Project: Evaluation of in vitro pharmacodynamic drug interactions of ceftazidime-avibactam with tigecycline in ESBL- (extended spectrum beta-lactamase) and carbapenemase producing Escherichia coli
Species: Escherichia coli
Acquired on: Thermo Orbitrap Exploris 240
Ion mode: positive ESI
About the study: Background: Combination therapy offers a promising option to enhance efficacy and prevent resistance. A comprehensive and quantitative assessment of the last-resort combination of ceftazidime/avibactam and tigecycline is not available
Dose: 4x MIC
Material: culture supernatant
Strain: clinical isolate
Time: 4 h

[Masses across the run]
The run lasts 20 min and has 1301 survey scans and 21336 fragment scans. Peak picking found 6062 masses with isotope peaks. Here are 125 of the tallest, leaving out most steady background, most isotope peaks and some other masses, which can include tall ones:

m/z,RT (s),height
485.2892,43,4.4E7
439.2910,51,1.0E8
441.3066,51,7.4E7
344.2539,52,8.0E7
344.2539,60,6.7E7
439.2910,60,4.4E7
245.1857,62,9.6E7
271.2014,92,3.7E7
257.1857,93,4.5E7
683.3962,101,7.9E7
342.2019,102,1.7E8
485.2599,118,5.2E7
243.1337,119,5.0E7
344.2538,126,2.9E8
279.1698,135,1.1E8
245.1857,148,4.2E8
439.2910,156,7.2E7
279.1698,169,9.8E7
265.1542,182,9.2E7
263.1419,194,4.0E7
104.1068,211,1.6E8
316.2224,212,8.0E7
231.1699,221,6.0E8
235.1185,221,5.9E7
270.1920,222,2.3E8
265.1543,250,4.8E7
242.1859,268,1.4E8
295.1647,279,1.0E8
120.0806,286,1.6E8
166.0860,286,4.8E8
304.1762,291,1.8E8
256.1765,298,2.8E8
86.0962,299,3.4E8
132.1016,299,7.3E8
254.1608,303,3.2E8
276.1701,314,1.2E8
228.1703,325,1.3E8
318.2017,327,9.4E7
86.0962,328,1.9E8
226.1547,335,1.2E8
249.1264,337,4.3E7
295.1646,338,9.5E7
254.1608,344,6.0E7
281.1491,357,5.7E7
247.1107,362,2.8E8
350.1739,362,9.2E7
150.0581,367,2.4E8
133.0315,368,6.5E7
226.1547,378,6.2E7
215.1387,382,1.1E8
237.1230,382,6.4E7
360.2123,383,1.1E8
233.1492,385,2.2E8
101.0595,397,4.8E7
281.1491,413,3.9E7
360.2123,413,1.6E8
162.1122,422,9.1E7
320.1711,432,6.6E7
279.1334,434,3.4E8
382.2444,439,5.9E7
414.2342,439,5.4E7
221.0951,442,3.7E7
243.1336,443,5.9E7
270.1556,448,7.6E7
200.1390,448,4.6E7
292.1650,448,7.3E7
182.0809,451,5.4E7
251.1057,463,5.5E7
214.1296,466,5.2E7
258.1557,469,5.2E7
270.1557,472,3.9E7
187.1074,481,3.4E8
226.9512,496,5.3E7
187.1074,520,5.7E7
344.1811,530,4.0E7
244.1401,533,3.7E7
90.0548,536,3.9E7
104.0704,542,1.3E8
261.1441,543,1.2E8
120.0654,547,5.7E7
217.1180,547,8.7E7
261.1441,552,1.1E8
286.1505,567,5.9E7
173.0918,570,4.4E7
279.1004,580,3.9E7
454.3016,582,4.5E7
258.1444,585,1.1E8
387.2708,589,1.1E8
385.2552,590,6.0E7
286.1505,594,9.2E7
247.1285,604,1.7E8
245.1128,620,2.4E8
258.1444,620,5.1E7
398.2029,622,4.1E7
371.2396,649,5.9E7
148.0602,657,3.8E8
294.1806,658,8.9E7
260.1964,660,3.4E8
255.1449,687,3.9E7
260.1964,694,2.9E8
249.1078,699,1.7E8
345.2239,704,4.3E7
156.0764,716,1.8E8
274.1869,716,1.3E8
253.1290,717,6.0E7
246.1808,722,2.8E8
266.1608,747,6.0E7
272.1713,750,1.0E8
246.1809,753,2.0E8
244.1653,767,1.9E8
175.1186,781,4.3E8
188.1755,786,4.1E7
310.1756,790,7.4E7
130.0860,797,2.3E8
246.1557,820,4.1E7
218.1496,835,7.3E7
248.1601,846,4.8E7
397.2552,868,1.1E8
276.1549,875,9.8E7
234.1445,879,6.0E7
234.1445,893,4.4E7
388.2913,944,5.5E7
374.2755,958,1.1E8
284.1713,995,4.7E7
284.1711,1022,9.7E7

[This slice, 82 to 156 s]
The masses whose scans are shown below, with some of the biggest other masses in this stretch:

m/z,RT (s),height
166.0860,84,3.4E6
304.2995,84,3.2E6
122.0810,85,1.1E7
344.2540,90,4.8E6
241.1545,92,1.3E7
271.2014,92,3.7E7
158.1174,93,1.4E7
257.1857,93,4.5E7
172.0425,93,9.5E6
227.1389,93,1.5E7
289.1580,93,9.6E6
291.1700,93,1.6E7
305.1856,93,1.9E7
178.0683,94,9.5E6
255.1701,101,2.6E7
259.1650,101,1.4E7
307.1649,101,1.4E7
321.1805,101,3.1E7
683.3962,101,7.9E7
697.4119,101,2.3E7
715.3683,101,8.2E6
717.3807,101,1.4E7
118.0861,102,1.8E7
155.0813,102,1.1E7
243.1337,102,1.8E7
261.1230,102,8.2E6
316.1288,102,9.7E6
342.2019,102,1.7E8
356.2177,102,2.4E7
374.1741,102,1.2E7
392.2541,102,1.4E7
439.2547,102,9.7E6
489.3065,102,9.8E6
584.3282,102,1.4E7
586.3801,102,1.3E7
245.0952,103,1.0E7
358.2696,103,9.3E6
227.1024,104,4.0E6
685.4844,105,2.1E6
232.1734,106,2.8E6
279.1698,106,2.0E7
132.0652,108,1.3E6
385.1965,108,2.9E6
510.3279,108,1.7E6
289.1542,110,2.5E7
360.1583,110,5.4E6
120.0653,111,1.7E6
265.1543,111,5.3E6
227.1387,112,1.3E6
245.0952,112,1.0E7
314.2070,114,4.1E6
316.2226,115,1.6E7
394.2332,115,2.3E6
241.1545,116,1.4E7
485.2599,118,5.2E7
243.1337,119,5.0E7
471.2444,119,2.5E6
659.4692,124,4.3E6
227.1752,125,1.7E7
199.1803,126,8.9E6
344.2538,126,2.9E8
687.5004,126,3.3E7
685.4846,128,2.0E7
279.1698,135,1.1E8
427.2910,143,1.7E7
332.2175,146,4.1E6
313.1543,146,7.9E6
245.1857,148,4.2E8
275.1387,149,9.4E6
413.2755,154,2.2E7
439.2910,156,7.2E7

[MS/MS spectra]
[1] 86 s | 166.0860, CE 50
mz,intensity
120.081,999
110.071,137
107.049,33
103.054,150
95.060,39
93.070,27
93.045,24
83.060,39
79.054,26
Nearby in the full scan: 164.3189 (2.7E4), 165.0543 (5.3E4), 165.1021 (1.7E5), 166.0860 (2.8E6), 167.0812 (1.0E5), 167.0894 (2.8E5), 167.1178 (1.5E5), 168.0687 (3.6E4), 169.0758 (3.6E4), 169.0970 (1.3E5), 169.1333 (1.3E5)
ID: Ion formula C9H12NO2+; adduct and structure open. May be an in-source fragment. (p = 1.00).
Peak formulas, by exact mass: 120.081 C8H10N+ loss of CH2O2; 103.054 C8H7+ loss of CH5NO2

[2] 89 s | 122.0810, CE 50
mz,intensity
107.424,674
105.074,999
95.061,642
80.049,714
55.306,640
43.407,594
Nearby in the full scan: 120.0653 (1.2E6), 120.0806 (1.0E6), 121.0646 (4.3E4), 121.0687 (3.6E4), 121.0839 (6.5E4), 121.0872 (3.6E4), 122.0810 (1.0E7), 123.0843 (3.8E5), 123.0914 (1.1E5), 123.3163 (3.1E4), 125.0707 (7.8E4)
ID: Ion formula C4H12NO3+; adduct and structure open. Much of the strong signal is not assigned to this ion.

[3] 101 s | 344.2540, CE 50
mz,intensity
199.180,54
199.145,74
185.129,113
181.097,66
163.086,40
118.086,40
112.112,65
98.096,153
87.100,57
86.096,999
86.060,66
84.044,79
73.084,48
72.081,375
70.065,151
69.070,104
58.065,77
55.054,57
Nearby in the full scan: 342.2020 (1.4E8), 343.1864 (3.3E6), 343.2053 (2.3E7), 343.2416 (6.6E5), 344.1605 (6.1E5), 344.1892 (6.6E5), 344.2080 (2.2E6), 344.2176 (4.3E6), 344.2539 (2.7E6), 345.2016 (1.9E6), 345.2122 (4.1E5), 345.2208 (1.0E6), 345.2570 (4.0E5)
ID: Tentatively Leu-Ile-Val, CCC(C)C(NC(=O)C(N)CC(C)C)C(=O)NC(C(=O)O)C(C)C or a related isomer (C17H33N3O4, [M+H]+). (p = 0.51) The spectrum may be mixed.
Peak formulas, by exact mass: 199.180 C11H23N2O+; 185.129 C9H17N2O2+; 181.097 C9H13N2O2+; 112.112 C7H14N+; 98.096 C6H12N+; 86.096 C5H12N+; 86.060 C4H8NO+; 84.044 C4H6NO+; 72.081 C4H10N+; 70.065 C4H8N+; 69.070 C5H9+; 58.065 C3H8N+; 55.054 C4H7+

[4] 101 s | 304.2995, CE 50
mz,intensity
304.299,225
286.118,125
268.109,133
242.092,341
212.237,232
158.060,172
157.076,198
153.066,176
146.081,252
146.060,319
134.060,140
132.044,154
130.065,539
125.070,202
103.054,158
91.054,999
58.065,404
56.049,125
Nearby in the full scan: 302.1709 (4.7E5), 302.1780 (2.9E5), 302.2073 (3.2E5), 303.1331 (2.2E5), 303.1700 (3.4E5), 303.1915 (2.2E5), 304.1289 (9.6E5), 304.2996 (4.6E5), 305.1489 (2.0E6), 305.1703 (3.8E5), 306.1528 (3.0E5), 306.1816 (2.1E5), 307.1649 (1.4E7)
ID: [M]+ of C21H38N; probably Benzododecinium, CCCCCCCCCCCC[N+](C)(C)Cc1ccccc1 or a near isomer. The spectrum may be mixed.

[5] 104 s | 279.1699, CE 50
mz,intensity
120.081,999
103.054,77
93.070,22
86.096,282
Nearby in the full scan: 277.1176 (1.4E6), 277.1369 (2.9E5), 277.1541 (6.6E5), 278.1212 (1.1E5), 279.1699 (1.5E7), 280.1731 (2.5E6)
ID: Tentatively H-Phe-Leu-OH, CC(C)CC(NC(=O)C(N)Cc1ccccc1)C(=O)O or a related isomer (C15H22N2O3, [M+H]+). (p = 0.55). Likely class: Carboxylic acids and derivatives.
Peak formulas, by exact mass: 120.081 C8H10N+; 103.054 C8H7+; 86.096 C5H12N+

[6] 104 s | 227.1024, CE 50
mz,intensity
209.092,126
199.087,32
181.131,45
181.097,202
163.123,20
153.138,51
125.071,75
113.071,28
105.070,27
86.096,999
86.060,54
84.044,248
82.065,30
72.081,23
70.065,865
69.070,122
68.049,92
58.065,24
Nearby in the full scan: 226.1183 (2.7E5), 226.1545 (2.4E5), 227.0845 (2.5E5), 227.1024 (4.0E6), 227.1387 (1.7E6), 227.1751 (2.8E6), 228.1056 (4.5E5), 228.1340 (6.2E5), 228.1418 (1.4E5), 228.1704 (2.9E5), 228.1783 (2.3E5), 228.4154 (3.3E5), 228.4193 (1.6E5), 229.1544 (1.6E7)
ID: Tentatively Cyclo(Pro-Glu), O=C(O)CCC1NC(=O)C2CCCN2C1=O or a related isomer (C10H14N2O4, [M+H]+). (p = 0.58) Likely class: Carboxylic acids and derivatives. The spectrum may be mixed.
Peak formulas, by exact mass: 209.092 C10H13N2O3+ loss of H2O; 181.097 C9H13N2O2+ loss of CH2O2; 125.071 C6H9N2O+; 86.096 C5H12N+; 86.060 C4H8NO+; 84.044 C4H6NO+; 70.065 C4H8N+; 69.070 C5H9+; 68.049 C4H6N+

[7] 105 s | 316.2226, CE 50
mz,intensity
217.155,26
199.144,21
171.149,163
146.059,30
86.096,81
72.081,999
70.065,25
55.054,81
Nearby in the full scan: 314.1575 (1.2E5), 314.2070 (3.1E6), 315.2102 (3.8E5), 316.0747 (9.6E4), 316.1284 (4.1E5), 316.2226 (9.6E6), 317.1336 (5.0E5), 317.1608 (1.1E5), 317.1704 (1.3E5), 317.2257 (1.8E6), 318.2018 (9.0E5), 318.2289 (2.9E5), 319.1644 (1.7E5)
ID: [M+H]+ of C15H29N3O4; probably CC(C)C(N)C(=O)NC(C(=O)NC(C(=O)O)C(C)C)C(C)C or a near isomer. (p = 0.77).
Peak formulas, by exact mass: 171.149 C9H19N2O+; 86.096 C5H12N+; 72.081 C4H10N+; 55.054 C4H7+

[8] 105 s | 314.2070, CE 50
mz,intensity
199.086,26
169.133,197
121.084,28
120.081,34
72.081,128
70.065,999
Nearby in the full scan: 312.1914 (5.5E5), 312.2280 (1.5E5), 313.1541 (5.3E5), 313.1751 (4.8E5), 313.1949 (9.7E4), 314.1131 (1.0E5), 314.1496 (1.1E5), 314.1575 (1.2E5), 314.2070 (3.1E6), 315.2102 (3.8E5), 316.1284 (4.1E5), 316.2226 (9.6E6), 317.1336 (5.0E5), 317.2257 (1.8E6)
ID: Tentatively Pro-Val-Val, CC(C)C(NC(=O)C(NC(=O)C1CCCN1)C(C)C)C(=O)O or a related isomer (C15H27N3O4, [M+H]+). (p = 0.67).
Peak formulas, by exact mass: 169.133 C9H17N2O+; 72.081 C4H10N+; 70.065 C4H8N+

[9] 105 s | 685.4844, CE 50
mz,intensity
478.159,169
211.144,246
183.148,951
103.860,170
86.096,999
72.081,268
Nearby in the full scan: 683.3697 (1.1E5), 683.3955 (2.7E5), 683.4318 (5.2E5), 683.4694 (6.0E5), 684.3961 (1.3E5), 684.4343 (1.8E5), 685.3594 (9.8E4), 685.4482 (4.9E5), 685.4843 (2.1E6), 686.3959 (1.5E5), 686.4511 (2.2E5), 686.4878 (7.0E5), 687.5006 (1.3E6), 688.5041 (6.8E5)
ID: Small ions: 86.096 C5H12N+, 72.081 C4H10N+. Commonly read as 86.096 (leucine or isoleucine immonium), though other structures fit. No formula scored well. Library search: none.

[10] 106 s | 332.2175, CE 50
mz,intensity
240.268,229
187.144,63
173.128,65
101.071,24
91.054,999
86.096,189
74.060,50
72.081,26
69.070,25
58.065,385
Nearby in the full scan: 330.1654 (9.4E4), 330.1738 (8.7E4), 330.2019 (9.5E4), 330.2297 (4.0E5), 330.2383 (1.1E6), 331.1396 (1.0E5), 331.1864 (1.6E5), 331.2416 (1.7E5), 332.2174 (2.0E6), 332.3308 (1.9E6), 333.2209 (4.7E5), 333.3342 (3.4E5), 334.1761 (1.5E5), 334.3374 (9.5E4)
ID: Ion C15H30N3O5+, likely [M+H]+ of C15H29N3O5; structure open. This scan alone may not settle the call. (p = 0.92).
Peak formulas, by exact mass: 187.144 C9H19N2O2+; 173.128 C8H17N2O2+; 91.054 C7H7+; 86.096 C5H12N+; 74.060 C3H8NO+; 58.065 C3H8N+
Candidates for C15H29N3O5 [M+H]+, with the chance of each: 0.45 Ile-Thr-Val, CCC(C)C(N)C(=O)NC(C(=O)NC(C(=O)O)C(C)C)C(C)O; 0.07 Leu-Thr-Val, CC(C)CC(N)C(=O)NC(C(=O)NC(C(=O)O)C(C)C)C(C)O; 0.48 something else

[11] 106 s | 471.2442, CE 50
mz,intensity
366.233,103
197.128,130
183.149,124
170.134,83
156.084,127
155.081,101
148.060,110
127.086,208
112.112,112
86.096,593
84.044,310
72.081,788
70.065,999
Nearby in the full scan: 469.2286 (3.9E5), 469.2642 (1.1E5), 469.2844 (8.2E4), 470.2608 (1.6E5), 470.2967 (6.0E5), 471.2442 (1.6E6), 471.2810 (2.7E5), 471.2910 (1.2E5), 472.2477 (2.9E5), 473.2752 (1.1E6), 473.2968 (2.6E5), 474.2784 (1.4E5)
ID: Ion C21H35N4O8+, likely [M+H]+ of C21H34N4O8; structure open. (p = 0.88).
Peak formulas, by exact mass: 197.128 C10H17N2O2+; 183.149 C10H19N2O+; 155.081 C7H11N2O2+; 148.060 C5H10NO4+; 127.086 C6H11N2O+; 112.112 C7H14N+; 86.096 C5H12N+; 84.044 C4H6NO+; 72.081 C4H10N+; 70.065 C4H8N+
Candidates for C21H34N4O8 [M+H]+, with the chance of each: 0.15 CCC(C)C(NC(=O)C1CCC(=O)N1)C(=O)NC(C(=O)NC(CCC(=O)O)C(=O)O)C(C)C (in silico); 0.03 CC(C)CC(NC(=O)C1CCC(=O)N1)C(=O)NC(C(=O)NC(CCC(=O)O)C(=O)O)C(C)C (in silico); 0.82 something else

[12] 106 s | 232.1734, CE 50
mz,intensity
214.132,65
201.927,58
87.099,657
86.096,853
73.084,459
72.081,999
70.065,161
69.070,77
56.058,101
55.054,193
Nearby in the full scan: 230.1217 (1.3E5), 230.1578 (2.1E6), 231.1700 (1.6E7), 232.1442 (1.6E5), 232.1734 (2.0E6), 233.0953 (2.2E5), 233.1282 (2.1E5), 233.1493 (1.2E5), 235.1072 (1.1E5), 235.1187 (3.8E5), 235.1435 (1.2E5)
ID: Tentatively ValylIsoleucine, CCC(C)C(NC(=O)C(N)C(C)C)C(=O)O or a related isomer (C11H22N2O3, [M+H]+). The selected precursor is its M+1 isotope peak. (p = 0.51)

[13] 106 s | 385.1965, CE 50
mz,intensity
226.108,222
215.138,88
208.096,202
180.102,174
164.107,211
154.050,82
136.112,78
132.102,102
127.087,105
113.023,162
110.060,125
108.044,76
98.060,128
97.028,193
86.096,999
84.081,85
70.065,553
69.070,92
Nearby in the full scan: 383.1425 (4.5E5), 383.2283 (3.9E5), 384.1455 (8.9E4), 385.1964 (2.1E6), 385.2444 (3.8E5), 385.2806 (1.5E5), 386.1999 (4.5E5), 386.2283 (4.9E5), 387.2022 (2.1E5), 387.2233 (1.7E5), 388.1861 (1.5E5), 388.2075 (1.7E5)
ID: Ranked ion formulas (unconfirmed): C18H29N2O7+ 0.80. If right, neutral C18H28N2O7, [M+H]+. Under C18H29N2O7+: assigned product ions: 226.108 C11H16NO4+, 215.138 C10H19N2O3+, 208.096 C11H14NO3+, 180.102 C10H14NO2+, 164.107 C10H14NO+, 154.050 C7H8NO3+, 136.112 C9H14N+, 132.102 C6H14NO2+, 127.087 C6H11N2O+, 113.023 C5H5O3+, 110.060 C6H8NO+, 108.044 C6H6NO+, 98.060 C5H8NO+, 97.028 C5H5O2+, 86.096 C5H12N+, 84.081 C5H10N+, 70.065 C4H8N+, 69.070 C5H9+. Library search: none.

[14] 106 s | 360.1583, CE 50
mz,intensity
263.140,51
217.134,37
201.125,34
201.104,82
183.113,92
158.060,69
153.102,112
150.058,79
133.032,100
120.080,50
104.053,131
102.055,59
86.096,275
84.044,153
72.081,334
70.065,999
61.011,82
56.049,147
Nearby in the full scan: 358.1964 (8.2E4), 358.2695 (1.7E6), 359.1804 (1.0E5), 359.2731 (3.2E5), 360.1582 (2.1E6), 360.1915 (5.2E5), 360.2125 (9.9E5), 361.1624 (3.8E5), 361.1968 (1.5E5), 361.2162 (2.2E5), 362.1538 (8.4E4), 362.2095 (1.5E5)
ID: Ion C15H26N3O5S+, likely [M+H]+ of C15H25N3O5S; structure open. (p = 0.71).
Peak formulas, by exact mass: 183.113 C9H15N2O2+; 158.060 C10H8NO+; 153.102 C8H13N2O+; 150.058 C5H12NO2S+; 133.032 C5H9O2S+; 120.080 C8H10N+; 104.053 C4H10NS+; 102.055 C4H8NO2+; 86.096 C5H12N+; 84.044 C4H6NO+; 72.081 C4H10N+; 70.065 C4H8N+; 61.011 C2H5S+; 56.049 C3H6N+

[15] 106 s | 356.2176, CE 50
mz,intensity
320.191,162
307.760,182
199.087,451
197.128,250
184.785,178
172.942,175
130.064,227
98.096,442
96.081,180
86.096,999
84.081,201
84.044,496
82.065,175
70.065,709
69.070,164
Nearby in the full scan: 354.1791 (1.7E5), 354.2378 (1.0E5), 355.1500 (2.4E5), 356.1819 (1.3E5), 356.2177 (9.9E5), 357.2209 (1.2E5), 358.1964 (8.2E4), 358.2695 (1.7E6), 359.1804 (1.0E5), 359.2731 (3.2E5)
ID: Ion C17H30N3O5+, likely [M+H]+ of C17H29N3O5; structure open. (p = 0.77).
Peak formulas, by exact mass: 197.128 C10H17N2O2+; 130.064 C9H8N+; 98.096 C6H12N+; 96.081 C6H10N+; 86.096 C5H12N+; 84.081 C5H10N+; 84.044 C4H6NO+; 82.065 C5H8N+; 70.065 C4H8N+; 69.070 C5H9+

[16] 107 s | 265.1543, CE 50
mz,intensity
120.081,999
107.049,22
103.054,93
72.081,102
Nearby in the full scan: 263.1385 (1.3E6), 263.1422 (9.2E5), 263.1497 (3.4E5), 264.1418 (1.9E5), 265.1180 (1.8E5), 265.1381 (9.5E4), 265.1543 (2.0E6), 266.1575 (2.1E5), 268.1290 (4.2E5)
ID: [M+H]+ of C14H20N2O3; probably Phenylalanylvaline, CC(C)C(NC(=O)C(N)Cc1ccccc1)C(=O)O or a near isomer. (p = 0.79). Likely class: Carboxylic acids and derivatives.
Peak formulas, by exact mass: 120.081 C8H10N+; 103.054 C8H7+; 72.081 C4H10N+

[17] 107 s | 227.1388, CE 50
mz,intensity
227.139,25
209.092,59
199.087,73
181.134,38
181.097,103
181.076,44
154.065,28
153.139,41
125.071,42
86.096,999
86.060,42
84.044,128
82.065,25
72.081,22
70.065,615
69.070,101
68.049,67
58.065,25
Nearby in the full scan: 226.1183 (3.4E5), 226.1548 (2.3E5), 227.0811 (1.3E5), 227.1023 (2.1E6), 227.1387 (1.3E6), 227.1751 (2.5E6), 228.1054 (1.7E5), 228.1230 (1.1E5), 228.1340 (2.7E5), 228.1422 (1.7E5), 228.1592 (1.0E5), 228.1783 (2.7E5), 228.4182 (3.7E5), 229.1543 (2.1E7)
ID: Ion C11H19N2O3+, likely [M+H]+ of C11H18N2O3; structure open. (p = 0.88) Likely class: Carboxylic acids and derivatives. The spectrum may be mixed.
Peak formulas, by exact mass: 227.139 precursor; 181.097 C9H13N2O2+ loss of C2H6O; 153.139 C9H17N2+ loss of C2H2O3; 125.071 C6H9N2O+; 86.096 C5H12N+; 86.060 C4H8NO+; 84.044 C4H6NO+; 70.065 C4H8N+; 69.070 C5H9+; 68.049 C4H6N+
Candidates for C11H18N2O3 [M+H]+, with the chance of each: 0.08 CCC(C)C1NC(=O)C2C(O)CCN2C1=O; 0.05 CCC(C)C1NC(=O)C2CCC(O)N2C1=O; 0.04 cyclo(2-Hydroxy-Pro-Leu), CC(C)CC1NC(=O)C2(O)CCCN2C1=O; 0.04 Staphyloamide A, CCC(C)C1NC(=O)C2(O)CCCN2C1=O; 0.03 CC(C)CC1NC(=O)C2C(O)CCN2C1=O; 0.76 something else

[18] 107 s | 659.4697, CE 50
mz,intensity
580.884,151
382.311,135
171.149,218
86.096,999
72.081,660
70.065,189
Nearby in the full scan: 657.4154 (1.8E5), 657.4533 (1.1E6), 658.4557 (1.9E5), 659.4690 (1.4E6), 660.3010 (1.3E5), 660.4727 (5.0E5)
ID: Tentative composition C32H63N6O8+. (p = 0.84).
Peak formulas, by exact mass: 171.149 C9H19N2O+; 86.096 C5H12N+; 72.081 C4H10N+; 70.065 C4H8N+
Candidates for C16H31N3O4 [2M+H]+, with the chance of each: 0.18 Val-Leu-Val, CC(C)CC(NC(=O)C(N)C(C)C)C(=O)NC(C(=O)O)C(C)C; 0.08 Val-Val-Ile, CCC(C)C(NC(=O)C(NC(=O)C(N)C(C)C)C(C)C)C(=O)O; 0.05 Val-Ile-Val, CCC(C)C(NC(=O)C(N)C(C)C)C(=O)NC(C(=O)O)C(C)C; 0.04 Val-Val-Leu, CC(C)CC(NC(=O)C(NC(=O)C(N)C(C)C)C(C)C)C(=O)O; 0.65 something else

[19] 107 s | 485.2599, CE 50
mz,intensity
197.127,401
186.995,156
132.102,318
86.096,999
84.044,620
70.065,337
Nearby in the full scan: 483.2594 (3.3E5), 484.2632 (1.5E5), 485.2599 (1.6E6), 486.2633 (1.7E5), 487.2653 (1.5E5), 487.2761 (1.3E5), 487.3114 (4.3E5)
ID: Tentative composition C22H37N4O8+. (p = 0.68).
Peak formulas, by exact mass: 132.102 C6H14NO2+; 86.096 C5H12N+; 84.044 C4H6NO+; 70.065 C4H8N+

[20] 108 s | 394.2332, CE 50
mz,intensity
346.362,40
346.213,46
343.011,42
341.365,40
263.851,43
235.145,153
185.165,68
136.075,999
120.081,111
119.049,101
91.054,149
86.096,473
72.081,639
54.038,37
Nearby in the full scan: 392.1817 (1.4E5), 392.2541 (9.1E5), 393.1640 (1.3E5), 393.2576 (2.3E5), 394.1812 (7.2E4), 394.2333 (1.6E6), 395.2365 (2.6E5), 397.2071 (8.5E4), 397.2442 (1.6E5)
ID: Tentatively Tyr-Val-Leu, CC(C)CC(NC(=O)C(NC(=O)C(N)Cc1ccc(O)cc1)C(C)C)C(=O)O or a related isomer (C20H31N3O5, [M+H]+). (p = 0.52).
Peak formulas, by exact mass: 185.165 C10H21N2O+; 136.075 C8H10NO+; 120.081 C8H10N+; 119.049 C8H7O+; 91.054 C7H7+; 86.096 C5H12N+; 72.081 C4H10N+
Candidates for C20H31N3O5 [M+H]+, with the chance of each: 0.25 Tyr-Val-Leu, CC(C)CC(NC(=O)C(NC(=O)C(N)Cc1ccc(O)cc1)C(C)C)C(=O)O; 0.07 Tyr-Val-Ile, CCC(C)C(NC(=O)C(NC(=O)C(N)Cc1ccc(O)cc1)C(C)C)C(=O)O; 0.68 something else

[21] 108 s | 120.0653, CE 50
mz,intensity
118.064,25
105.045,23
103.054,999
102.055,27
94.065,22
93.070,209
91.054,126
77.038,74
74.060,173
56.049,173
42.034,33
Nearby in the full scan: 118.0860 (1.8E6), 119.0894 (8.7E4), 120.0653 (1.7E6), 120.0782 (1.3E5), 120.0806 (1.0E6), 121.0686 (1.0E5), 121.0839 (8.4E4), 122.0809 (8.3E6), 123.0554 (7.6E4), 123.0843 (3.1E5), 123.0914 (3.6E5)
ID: Ion formula C4H10NO3+; adduct and structure open.

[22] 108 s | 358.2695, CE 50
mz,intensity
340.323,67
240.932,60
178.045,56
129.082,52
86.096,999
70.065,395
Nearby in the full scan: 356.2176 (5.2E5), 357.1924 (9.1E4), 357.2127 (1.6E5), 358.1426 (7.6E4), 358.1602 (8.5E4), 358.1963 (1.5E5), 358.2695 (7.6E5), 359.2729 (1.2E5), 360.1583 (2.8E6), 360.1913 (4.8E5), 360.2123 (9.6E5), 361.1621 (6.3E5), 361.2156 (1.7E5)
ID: Tentative composition C18H36N3O4+. (p = 0.73).
Peak formulas, by exact mass: 86.096 C5H12N+; 70.065 C4H8N+
Candidates for C18H35N3O4 [M+H]+, with the chance of each: 0.11 Leu-leu-leu, CC(C)CC(N)C(=O)NC(CC(C)C)C(=O)NC(CC(C)C)C(=O)O; 0.07 Ile-Ile-Ile, CCC(C)C(N)C(=O)NC(C(=O)NC(C(=O)O)C(C)CC)C(C)CC; 0.05 Leu-Ile-Ile, CCC(C)C(NC(=O)C(NC(=O)C(N)CC(C)C)C(C)CC)C(=O)O; 0.05 CCCCCCC(=O)NC(CC(C)C)C(=O)NC(CCCN)C(=O)O (in silico); 0.04 Leu-Leu-Ile, CCC(C)C(NC(=O)C(CC(C)C)NC(=O)C(N)CC(C)C)C(=O)O; 0.68 something else

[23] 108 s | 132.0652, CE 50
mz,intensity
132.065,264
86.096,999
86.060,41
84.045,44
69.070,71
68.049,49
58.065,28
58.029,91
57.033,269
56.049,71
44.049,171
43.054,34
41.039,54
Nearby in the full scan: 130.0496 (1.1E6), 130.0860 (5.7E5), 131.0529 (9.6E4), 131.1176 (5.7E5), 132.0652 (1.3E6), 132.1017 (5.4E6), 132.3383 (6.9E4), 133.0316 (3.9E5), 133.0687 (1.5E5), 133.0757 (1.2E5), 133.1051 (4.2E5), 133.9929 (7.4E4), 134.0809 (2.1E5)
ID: Ion formula C5H10NO3+; adduct and structure open. Much of the strong signal is not assigned to this ion. The spectrum may be mixed.

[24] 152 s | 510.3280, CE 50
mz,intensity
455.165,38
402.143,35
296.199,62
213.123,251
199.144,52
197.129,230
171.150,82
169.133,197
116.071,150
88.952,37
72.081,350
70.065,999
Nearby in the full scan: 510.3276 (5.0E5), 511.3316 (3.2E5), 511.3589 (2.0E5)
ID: Small ions: 169.133 C9H17N2O+, 116.071 C5H10NO2+, 72.081 C4H10N+, 70.065 C4H8N+. Commonly read as 70.065 (proline immonium), though other structures fit. No formula scored well. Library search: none.

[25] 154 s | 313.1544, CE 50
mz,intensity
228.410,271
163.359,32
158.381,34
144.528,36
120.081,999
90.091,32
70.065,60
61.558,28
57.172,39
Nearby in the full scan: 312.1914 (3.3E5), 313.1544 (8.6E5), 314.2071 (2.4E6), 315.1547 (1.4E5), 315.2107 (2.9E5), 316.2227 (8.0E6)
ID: Ion C18H21N2O3+, likely [M+H]+ of C18H20N2O3; structure open. (p = 0.88).
Peak formulas, by exact mass: 120.081 C8H10N+; 70.065 C4H8N+
Candidates for C18H20N2O3 [M+H]+, with the chance of each: 0.34 Phe-Phe, NC(Cc1ccccc1)C(=O)NC(Cc1ccccc1)C(=O)O; 0.66 something else

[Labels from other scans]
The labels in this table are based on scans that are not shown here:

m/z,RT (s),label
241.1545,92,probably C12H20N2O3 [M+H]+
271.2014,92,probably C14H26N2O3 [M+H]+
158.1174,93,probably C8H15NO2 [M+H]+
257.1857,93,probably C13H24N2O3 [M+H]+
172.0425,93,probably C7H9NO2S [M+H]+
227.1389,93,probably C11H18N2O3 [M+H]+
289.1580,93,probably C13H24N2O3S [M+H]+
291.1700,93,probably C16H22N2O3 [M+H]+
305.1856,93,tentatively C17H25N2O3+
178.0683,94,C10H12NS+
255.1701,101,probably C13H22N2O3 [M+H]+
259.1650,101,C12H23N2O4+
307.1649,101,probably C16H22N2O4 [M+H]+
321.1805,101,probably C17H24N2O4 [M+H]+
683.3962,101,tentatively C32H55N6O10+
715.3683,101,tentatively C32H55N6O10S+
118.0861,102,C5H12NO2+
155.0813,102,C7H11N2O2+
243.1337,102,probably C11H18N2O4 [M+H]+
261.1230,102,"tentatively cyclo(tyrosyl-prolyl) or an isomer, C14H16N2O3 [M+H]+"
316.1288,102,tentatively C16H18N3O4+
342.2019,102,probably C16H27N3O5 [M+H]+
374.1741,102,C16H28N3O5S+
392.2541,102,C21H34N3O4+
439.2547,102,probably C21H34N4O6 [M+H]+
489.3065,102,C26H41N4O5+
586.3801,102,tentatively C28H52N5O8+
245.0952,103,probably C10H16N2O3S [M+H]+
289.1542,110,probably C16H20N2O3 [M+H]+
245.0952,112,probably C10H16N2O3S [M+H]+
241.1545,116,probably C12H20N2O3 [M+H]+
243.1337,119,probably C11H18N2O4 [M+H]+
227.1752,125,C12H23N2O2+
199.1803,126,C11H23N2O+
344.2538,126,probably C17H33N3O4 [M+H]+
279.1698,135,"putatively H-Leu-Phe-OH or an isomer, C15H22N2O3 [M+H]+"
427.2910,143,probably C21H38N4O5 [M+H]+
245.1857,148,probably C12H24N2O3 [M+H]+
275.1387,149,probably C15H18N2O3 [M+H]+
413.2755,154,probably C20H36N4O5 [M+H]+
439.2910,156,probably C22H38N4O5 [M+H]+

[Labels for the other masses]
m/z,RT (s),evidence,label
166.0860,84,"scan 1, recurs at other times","C9H12NO2+ (perhaps background, or a peak's tail)"
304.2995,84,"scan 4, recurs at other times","likely Benzododecinium or an isomer, C21H38N [M]+ (the spectrum may be mixed), usually a lab contaminant (perhaps background, or a peak's tail)"
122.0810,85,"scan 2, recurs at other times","probably C4H12NO3+ (the spectrum may be mixed) (perhaps background, or a peak's tail)"
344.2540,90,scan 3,"tentatively Leu-Ile-Val or an isomer, C17H33N3O4 [M+H]+ (the spectrum may be mixed)"
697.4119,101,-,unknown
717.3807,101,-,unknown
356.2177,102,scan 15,probably C17H29N3O5 [M+H]+
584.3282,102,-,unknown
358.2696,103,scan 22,tentatively C18H36N3O4+
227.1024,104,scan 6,"tentatively Cyclo(Pro-Glu) or an isomer, C10H14N2O4 [M+H]+ (the spectrum may be mixed)"
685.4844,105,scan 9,unknown
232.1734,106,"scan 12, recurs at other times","perhaps an isotope peak of C11H23N2O3+ (perhaps background, or a peak's tail)"
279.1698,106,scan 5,"tentatively H-Phe-Leu-OH or an isomer, C15H22N2O3 [M+H]+"
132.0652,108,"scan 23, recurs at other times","probably C5H10NO3+ (the spectrum may be mixed) (perhaps background, or a peak's tail)"
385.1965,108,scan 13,unknown
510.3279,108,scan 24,unknown
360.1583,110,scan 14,probably C15H25N3O5S [M+H]+
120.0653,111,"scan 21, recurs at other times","probably C4H10NO3+ (perhaps background, or a peak's tail)"
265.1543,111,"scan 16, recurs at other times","likely Phenylalanylvaline or an isomer, C14H20N2O3 [M+H]+ (perhaps background, or a peak's tail)"
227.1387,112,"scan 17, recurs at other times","probably C11H18N2O3 [M+H]+ (the spectrum may be mixed) (perhaps background, or a peak's tail)"
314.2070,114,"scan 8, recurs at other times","tentatively Pro-Val-Val or an isomer, C15H27N3O4 [M+H]+ (perhaps background, or a peak's tail)"
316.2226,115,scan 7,"likely CC(C)C(N)C(=O)NC(C(=O)NC(C(=O)O)C(C)C)C(C)C or an isomer, C15H29N3O4 [M+H]+"
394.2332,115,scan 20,"tentatively Tyr-Val-Leu or an isomer, C20H31N3O5 [M+H]+"
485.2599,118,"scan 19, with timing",probably [2M+H]+ of the molecule that gives 243.1337 (C11H18N2O4)
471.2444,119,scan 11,probably C21H34N4O8 [M+H]+
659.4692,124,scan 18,tentatively C32H63N6O8+
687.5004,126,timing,probably [2M+H]+ of the molecule that gives 344.2538 (C17H33N3O4)
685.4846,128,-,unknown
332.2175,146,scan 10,probably C15H29N3O5 [M+H]+
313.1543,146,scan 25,probably C18H20N2O3 [M+H]+

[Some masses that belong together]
- At 119 s, 2 masses probably come from one molecule, C11H18N2O4: 243.1337 [M+H]+ and 485.2599 [2M+H]+.
- At 126 s, 2 masses probably come from one molecule, C17H33N3O4: 344.2538 [M+H]+ and 687.5004 [2M+H]+.